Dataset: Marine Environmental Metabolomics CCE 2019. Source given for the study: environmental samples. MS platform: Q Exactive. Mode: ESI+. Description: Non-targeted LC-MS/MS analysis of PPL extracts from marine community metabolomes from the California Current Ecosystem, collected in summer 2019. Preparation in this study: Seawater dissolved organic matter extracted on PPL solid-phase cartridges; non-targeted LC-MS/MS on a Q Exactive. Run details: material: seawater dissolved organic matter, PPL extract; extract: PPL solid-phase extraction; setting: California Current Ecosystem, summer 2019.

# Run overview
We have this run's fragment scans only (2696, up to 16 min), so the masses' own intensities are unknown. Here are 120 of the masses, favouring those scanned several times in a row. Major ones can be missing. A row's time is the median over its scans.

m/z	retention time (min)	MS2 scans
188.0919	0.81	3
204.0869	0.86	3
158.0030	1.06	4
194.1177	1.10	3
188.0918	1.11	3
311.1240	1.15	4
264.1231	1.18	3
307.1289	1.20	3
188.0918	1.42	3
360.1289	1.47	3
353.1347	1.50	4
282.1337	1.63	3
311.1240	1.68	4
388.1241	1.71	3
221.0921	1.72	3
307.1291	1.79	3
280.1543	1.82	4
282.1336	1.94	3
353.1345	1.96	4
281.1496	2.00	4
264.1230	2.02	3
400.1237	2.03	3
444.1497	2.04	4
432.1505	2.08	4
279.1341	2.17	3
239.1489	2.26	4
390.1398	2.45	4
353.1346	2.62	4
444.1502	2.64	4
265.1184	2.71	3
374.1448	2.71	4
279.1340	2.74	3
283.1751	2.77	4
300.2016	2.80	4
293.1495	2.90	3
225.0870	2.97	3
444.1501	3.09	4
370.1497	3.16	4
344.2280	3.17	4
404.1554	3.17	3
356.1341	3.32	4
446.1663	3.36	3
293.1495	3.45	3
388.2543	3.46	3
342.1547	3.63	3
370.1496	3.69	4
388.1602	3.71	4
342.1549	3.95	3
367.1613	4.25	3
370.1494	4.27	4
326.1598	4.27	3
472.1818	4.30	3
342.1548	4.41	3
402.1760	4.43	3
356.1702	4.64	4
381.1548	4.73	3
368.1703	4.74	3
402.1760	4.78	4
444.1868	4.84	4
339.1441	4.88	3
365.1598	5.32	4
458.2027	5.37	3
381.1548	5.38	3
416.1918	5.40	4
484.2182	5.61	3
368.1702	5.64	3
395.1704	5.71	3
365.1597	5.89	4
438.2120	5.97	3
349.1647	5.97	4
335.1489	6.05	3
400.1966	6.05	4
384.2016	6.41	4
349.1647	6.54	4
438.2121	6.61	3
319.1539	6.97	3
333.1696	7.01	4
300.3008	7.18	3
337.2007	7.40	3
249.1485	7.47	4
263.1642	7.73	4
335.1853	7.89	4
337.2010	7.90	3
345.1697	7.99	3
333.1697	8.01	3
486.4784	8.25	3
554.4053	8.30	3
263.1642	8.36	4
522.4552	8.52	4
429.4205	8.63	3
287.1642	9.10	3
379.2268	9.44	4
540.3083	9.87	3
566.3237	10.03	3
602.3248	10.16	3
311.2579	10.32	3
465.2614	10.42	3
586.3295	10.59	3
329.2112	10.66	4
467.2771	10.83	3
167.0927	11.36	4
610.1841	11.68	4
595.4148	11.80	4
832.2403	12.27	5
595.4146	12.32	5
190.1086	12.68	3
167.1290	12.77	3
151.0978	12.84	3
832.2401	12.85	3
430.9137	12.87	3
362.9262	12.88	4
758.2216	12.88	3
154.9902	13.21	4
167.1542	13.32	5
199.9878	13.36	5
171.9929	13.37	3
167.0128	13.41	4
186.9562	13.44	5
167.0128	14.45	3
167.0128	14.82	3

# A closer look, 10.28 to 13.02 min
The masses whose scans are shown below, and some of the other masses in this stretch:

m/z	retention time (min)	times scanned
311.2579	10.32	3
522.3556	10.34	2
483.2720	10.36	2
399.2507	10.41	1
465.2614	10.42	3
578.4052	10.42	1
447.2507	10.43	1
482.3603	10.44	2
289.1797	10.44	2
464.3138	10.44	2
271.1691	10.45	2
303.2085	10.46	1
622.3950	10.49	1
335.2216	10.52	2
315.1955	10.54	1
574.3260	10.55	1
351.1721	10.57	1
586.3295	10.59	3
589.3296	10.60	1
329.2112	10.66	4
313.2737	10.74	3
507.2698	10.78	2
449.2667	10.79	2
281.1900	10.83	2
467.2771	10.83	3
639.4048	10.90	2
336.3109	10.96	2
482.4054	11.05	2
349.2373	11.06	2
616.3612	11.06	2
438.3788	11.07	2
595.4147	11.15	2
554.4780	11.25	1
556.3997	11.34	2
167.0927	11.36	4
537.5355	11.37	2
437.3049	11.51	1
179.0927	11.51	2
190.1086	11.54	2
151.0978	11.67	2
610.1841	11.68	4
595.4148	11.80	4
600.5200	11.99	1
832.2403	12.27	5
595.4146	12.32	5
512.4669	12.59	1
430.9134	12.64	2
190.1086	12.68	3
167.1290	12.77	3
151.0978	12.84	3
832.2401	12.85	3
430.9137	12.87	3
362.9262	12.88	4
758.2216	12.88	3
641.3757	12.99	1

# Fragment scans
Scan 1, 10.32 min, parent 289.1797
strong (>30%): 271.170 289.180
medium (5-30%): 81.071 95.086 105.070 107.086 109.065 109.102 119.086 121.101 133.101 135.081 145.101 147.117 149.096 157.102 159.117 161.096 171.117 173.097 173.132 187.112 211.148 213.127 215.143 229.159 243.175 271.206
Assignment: Composition C18H25O3+; not identified further. Possibly formed in the source.
Peak assignments:
- 81.071: C6H9+
- 95.086: C7H11+
- 105.070: C8H9+
- 107.086: C8H11+
- 109.065: C7H9O+
- 109.102: C8H13+
- 119.086: C9H11+
- 135.081: C9H11O+
- 147.117: C11H15+
- 149.096: C10H13O+
- 157.102: C12H13+
- 159.117: C12H15+
- 161.096: C11H13O+
- 171.117: C13H15+
- 173.097: C12H13O+
- 173.132: C13H17+
- 187.112: C13H15O+
- 211.148: C16H19+ (loss of C2H6O3)
- 215.143: C15H19O+ (loss of C3H6O2)
- 229.159: C16H21O+ (loss of C2H4O2)
- 243.175: C17H23O+ (loss of CH2O2)
- 271.170: C18H23O2+ (loss of H2O)
- 289.180: C18H25O3+ precursor

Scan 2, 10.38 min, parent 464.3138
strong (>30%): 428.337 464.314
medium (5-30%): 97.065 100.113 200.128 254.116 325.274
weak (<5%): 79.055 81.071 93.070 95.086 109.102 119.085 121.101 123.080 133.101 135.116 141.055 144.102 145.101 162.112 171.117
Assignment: Low-mass fragments fit 100.113 C6H14N+, 97.065 C6H9O+.

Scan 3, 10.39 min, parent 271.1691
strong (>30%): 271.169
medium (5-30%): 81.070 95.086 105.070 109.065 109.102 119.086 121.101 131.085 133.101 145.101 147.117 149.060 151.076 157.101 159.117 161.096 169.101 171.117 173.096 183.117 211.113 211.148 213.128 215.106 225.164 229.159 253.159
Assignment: Composition C18H23O2+; not identified further. Possibly formed in the source.
Peak assignments:
- 81.070: C6H9+
- 95.086: C7H11+
- 105.070: C8H9+
- 109.065: C7H9O+
- 109.102: C8H13+
- 119.086: C9H11+
- 131.085: C10H11+
- 147.117: C11H15+
- 149.060: C9H9O2+
- 151.076: C9H11O2+
- 157.101: C12H13+
- 159.117: C12H15+
- 161.096: C11H13O+
- 169.101: C13H13+
- 171.117: C13H15+
- 173.096: C12H13O+ (loss of C6H10O)
- 183.117: C14H15+ (loss of C4H8O2)
- 211.113: C15H15O+ (loss of C3H8O)
- 211.148: C16H19+ (loss of C2H4O2)
- 213.128: C15H17O+ (loss of C3H6O)
- 225.164: C17H21+ (loss of CH2O2)
- 271.169: C18H23O2+ precursor

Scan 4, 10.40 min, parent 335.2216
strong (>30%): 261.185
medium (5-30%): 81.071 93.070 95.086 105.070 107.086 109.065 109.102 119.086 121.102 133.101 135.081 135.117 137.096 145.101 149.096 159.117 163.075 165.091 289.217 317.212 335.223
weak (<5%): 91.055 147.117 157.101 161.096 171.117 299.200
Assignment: Ion C20H31O4+, likely [M+H]+ of C20H30O4; structure open.
Peak assignments:
- 81.071: C6H9+
- 91.055: C7H7+
- 93.070: C7H9+
- 95.086: C7H11+
- 105.070: C8H9+
- 107.086: C8H11+
- 109.065: C7H9O+
- 109.102: C8H13+
- 119.086: C9H11+
- 135.081: C9H11O+
- 135.117: C10H15+
- 137.096: C9H13O+
- 147.117: C11H15+
- 149.096: C10H13O+
- 157.101: C12H13+
- 159.117: C12H15+
- 161.096: C11H13O+
- 163.075: C10H11O2+
- 165.091: C10H13O2+
- 171.117: C13H15+
- 261.185: C17H25O2+ (loss of C3H6O2)
- 289.217: C19H29O2+ (loss of CH2O2)
- 317.212: C20H29O3+ (loss of H2O)
- 335.223: C20H31O4+ precursor

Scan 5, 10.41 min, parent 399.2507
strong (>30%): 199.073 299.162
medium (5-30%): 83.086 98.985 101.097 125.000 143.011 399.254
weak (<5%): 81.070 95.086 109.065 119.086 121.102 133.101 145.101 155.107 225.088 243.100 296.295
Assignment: C18H39O7P, seen as [M+H]+; assigned to Tri(butoxyethyl)phosphate, CCCCOCCOP(=O)(OCCOCCCC)OCCOCCCC. Class: Organic phosphoric acids and derivatives.
Peak assignments:
- 83.086: C6H11+
- 98.985: H4O4P+
- 101.097: C6H13O+ from *CCOCCCC
- 125.000: C2H6O4P+
- 143.011: C2H8O5P+
- 199.073: C6H16O5P+
- 399.254: C18H40O7P+ precursor
Ranked candidates for C18H39O7P [M+H]+:
- Tri(butoxyethyl)phosphate, CCCCOCCOP(=O)(OCCOCCCC)OCCOCCCC (90%)
- other (10%)

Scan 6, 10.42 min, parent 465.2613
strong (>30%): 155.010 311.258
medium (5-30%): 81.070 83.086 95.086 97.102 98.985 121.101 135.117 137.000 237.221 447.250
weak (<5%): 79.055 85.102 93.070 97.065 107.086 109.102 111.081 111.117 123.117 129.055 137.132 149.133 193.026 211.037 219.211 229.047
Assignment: Tentative composition C22H42O8P+.

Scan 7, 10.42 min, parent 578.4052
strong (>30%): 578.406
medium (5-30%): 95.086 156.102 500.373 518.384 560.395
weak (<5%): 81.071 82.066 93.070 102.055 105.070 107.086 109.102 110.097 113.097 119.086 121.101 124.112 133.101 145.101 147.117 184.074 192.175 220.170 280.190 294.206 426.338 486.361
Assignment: Tentative composition C33H56NO7+.
Peak assignments:
- 81.071: C6H9+
- 82.066: C5H8N+
- 93.070: C7H9+
- 95.086: C7H11+
- 102.055: C4H8NO2+
- 105.070: C8H9+
- 107.086: C8H11+
- 109.102: C8H13+
- 110.097: C7H12N+
- 113.097: C7H13O+
- 119.086: C9H11+
- 124.112: C8H14N+
- 147.117: C11H15+
- 156.102: C8H14NO2+
- 192.175: C13H22N+
- 220.170: C14H22NO+
- 426.338: C28H44NO2+
- 486.361: C30H48NO4+ (loss of C3H8O3)
- 560.395: C33H54NO6+ (loss of H2O)
- 578.406: C33H56NO7+ precursor

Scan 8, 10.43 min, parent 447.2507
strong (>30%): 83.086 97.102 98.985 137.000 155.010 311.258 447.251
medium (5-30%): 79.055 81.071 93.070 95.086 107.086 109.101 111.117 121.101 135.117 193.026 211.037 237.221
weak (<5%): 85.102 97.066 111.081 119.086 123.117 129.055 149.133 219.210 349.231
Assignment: Tentative composition C22H40O7P+.
Peak assignments:
- 79.055: C6H7+
- 81.071: C6H9+
- 83.086: C6H11+
- 85.102: C6H13+
- 93.070: C7H9+
- 95.086: C7H11+
- 97.066: C6H9O+
- 97.102: C7H13+
- 98.985: H4O4P+
- 107.086: C8H11+
- 109.101: C8H13+
- 111.081: C7H11O+
- 111.117: C8H15+
- 119.086: C9H11+
- 135.117: C10H15+
- 137.000: C3H6O4P+
- 149.133: C11H17+
- 155.010: C3H8O5P+
- 193.026: C6H10O5P+
- 211.037: C6H12O6P+
- 237.221: C16H29O+
- 447.251: C22H40O7P+ precursor

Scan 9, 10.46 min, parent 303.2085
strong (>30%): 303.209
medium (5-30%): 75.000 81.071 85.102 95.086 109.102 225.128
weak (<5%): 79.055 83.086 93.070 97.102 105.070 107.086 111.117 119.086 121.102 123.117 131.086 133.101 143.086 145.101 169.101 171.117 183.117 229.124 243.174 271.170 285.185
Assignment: Tentative composition C18H32KO+. Another ion of the same compound would help confirm this.
Peak assignments:
- 79.055: C6H7+
- 81.071: C6H9+
- 83.086: C6H11+
- 85.102: C6H13+
- 93.070: C7H9+
- 95.086: C7H11+
- 97.102: C7H13+
- 105.070: C8H9+
- 107.086: C8H11+
- 109.102: C8H13+
- 111.117: C8H15+
- 119.086: C9H11+
- 123.117: C9H15+
- 303.209: C18H32KO+ precursor

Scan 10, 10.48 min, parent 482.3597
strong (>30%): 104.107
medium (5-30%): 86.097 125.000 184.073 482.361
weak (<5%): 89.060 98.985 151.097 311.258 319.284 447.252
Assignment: Probably LPC O-16:0, C24H52NO6P, as [M+H]+.
Peak assignments:
- 86.097: C5H12N+
- 104.107: C5H14NO+
- 125.000: C2H6O4P+
- 184.073: C5H15NO4P+
- 482.361: C24H53NO6P+ precursor

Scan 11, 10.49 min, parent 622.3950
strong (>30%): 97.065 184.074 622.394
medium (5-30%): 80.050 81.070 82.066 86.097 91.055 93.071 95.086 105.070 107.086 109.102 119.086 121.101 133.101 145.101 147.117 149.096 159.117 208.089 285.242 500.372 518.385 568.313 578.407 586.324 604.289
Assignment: Candidate ion formulas, none certain: C34H56NO9+, score 0.67. Assuming C34H56NO9+: fragments: 578.407 C33H56NO7+, 518.385 C31H52NO5+, 159.117 C12H15+, 149.096 C10H13O+, 147.117 C11H15+, 119.086 C9H11+, 109.102 C8H13+, 107.086 C8H11+, 105.070 C8H9+, 97.065 C6H9O+, 95.086 C7H11+, 93.071 C7H9+, 91.055 C7H7+, 81.070 C6H9+. Losses from the precursor: CO2 to 578.407.

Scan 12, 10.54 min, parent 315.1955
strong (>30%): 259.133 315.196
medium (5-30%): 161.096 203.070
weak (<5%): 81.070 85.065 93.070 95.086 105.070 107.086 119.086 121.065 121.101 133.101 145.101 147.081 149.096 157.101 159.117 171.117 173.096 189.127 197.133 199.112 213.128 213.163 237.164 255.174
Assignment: Ion C20H27O3+, likely [M+H]+ of C20H26O3; structure open.
Peak assignments:
- 81.070: C6H9+
- 85.065: C5H9O+
- 93.070: C7H9+
- 95.086: C7H11+
- 105.070: C8H9+
- 107.086: C8H11+
- 119.086: C9H11+
- 121.065: C8H9O+
- 147.081: C10H11O+
- 149.096: C10H13O+
- 157.101: C12H13+
- 159.117: C12H15+
- 161.096: C11H13O+
- 171.117: C13H15+
- 173.096: C12H13O+
- 189.127: C13H17O+
- 197.133: C15H17+
- 199.112: C14H15O+
- 203.070: C12H11O3+
- 213.128: C15H17O+
- 237.164: C18H21+ (loss of C2H6O3)
- 255.174: C18H23O+ (loss of C2H4O2)
- 259.133: C16H19O3+ (loss of C4H8)
- 315.196: C20H27O3+ precursor

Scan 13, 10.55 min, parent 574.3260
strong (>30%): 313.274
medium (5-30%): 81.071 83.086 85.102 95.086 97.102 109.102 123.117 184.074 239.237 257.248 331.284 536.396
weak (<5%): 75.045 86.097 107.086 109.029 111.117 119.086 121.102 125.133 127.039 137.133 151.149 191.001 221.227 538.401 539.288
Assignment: Composition C25H52NO11S+; not identified further.

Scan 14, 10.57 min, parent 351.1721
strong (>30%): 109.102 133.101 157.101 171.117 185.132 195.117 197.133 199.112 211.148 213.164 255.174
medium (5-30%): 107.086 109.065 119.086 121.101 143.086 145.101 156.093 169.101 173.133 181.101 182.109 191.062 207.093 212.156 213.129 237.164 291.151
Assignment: Low-mass fragments fit 143.086 C11H11+, 119.086 C9H11+, 109.102 C8H13+, 109.065 C7H9O+, 107.086 C8H11+.

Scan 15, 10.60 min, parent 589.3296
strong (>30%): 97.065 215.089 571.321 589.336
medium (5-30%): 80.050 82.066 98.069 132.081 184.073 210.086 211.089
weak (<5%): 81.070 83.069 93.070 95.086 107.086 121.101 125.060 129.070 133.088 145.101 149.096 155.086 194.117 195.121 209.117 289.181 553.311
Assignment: Candidate ion formulas, none certain: C32H49N2O6S+, score 0.38. Losses from the precursor: H2O to 571.321. Low-mass fragments fit 155.086 C12H11+, 149.096 C10H13O+, 132.081 C9H10N+, 129.070 C10H9+, 97.065 C6H9O+, 95.086 C7H11+, 82.066 C5H8N+, 81.070 C6H9+, 80.050 C5H6N+.

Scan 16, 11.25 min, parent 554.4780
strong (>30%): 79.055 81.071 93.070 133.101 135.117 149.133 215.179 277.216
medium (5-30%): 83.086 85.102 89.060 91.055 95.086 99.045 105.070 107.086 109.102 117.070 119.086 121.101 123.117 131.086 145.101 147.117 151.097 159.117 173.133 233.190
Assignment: Low-mass fragments fit 151.097 C6H15O4+, 149.133 C11H17+, 135.117 C10H15+, 131.086 C10H11+, 123.117 C9H15+, 119.086 C9H11+, 117.070 C9H9+, 109.102 C8H13+, 107.086 C8H11+, 105.070 C8H9+, 99.045 C5H7O2+, 95.086 C7H11+, 93.070 C7H9+, 91.055 C7H7+, 89.060 C4H9O2+, 85.102 C6H13+, 83.086 C6H11+, 81.071 C6H9+, 79.055 C6H7+. Commonly read as 91.055 (benzyl or tropylium), 89.060 (polyethylene glycol unit), though other structures fit.

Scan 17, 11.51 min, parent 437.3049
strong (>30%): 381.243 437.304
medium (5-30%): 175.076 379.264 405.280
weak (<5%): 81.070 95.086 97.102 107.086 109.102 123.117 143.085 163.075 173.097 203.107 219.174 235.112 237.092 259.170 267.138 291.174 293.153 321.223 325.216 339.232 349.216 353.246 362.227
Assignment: Composition C29H41O3+; not identified further.

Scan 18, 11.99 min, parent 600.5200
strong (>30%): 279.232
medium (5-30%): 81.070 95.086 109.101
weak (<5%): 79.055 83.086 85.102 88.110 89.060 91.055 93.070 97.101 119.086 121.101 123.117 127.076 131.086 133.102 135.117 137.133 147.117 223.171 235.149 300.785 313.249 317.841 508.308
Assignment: Tentative composition C35H70NO6+. The call may need more than this one scan.
Peak assignments:
- 81.070: C6H9+
- 93.070: C7H9+
- 95.086: C7H11+
- 109.101: C8H13+
- 279.232: C18H31O2+

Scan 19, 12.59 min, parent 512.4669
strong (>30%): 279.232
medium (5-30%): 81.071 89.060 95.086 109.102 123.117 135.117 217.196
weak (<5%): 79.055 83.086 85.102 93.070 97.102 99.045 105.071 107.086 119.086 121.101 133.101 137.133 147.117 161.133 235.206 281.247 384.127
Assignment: Low-mass fragments fit 135.117 C10H15+, 123.117 C9H15+, 109.102 C8H13+, 95.086 C7H11+, 89.060 C4H9O2+, 81.071 C6H9+.

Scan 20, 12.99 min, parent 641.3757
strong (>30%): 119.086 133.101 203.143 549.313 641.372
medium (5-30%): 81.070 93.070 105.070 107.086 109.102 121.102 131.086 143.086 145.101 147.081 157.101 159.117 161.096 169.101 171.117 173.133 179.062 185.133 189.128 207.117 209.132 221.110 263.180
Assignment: Low-mass fragments fit 173.133 C13H17+, 169.101 C13H13+, 159.117 C12H15+, 157.101 C12H13+, 147.081 C10H11O+, 143.086 C11H11+, 131.086 C10H11+, 119.086 C9H11+, 109.102 C8H13+, 107.086 C8H11+, 105.070 C8H9+, 93.070 C7H9+, 81.070 C6H9+.

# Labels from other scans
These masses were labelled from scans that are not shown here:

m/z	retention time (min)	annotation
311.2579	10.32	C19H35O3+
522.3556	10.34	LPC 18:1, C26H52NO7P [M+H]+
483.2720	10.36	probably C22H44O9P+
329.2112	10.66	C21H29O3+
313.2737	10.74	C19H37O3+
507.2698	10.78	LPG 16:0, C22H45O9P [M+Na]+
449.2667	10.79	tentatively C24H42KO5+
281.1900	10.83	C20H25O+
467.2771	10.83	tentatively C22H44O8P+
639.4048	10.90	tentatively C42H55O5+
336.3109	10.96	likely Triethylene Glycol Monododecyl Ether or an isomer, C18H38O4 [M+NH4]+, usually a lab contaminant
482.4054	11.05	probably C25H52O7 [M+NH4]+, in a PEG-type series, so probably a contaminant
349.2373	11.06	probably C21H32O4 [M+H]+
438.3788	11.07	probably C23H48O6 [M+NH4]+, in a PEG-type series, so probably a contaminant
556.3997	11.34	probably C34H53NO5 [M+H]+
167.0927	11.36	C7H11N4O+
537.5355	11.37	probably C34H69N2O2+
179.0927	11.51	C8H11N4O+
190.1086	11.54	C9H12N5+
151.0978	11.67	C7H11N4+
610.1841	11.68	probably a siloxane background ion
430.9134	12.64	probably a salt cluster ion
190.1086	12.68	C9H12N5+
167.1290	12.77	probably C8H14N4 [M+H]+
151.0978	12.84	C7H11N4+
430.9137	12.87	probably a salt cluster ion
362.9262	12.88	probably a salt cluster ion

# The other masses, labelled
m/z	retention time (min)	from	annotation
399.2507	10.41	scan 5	Tri(butoxyethyl)phosphate, C18H39O7P [M+H]+, usually a lab contaminant
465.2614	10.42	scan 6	tentatively C22H42O8P+
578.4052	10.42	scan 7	tentatively C33H56NO7+
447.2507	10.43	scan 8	tentatively C22H40O7P+
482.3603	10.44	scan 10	likely LPC O-16:0, C24H52NO6P [M+H]+
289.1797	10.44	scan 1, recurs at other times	C18H25O3+ (perhaps background, or a peak's tail)
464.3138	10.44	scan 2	unlabelled
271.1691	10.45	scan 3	C18H23O2+
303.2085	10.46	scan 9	tentatively C18H32KO+
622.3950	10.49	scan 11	unlabelled
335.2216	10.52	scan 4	probably C20H30O4 [M+H]+
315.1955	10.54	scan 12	probably C20H26O3 [M+H]+
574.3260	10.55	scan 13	probably C25H52NO11S+
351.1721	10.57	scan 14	unlabelled
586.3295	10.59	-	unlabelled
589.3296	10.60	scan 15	unlabelled
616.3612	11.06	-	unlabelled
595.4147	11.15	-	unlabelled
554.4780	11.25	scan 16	unlabelled
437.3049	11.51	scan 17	probably C29H41O3+
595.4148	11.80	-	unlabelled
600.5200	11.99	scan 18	tentatively C35H70NO6+
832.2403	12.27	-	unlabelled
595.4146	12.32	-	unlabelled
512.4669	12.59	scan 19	unlabelled
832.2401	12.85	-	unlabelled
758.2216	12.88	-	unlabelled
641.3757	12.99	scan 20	unlabelled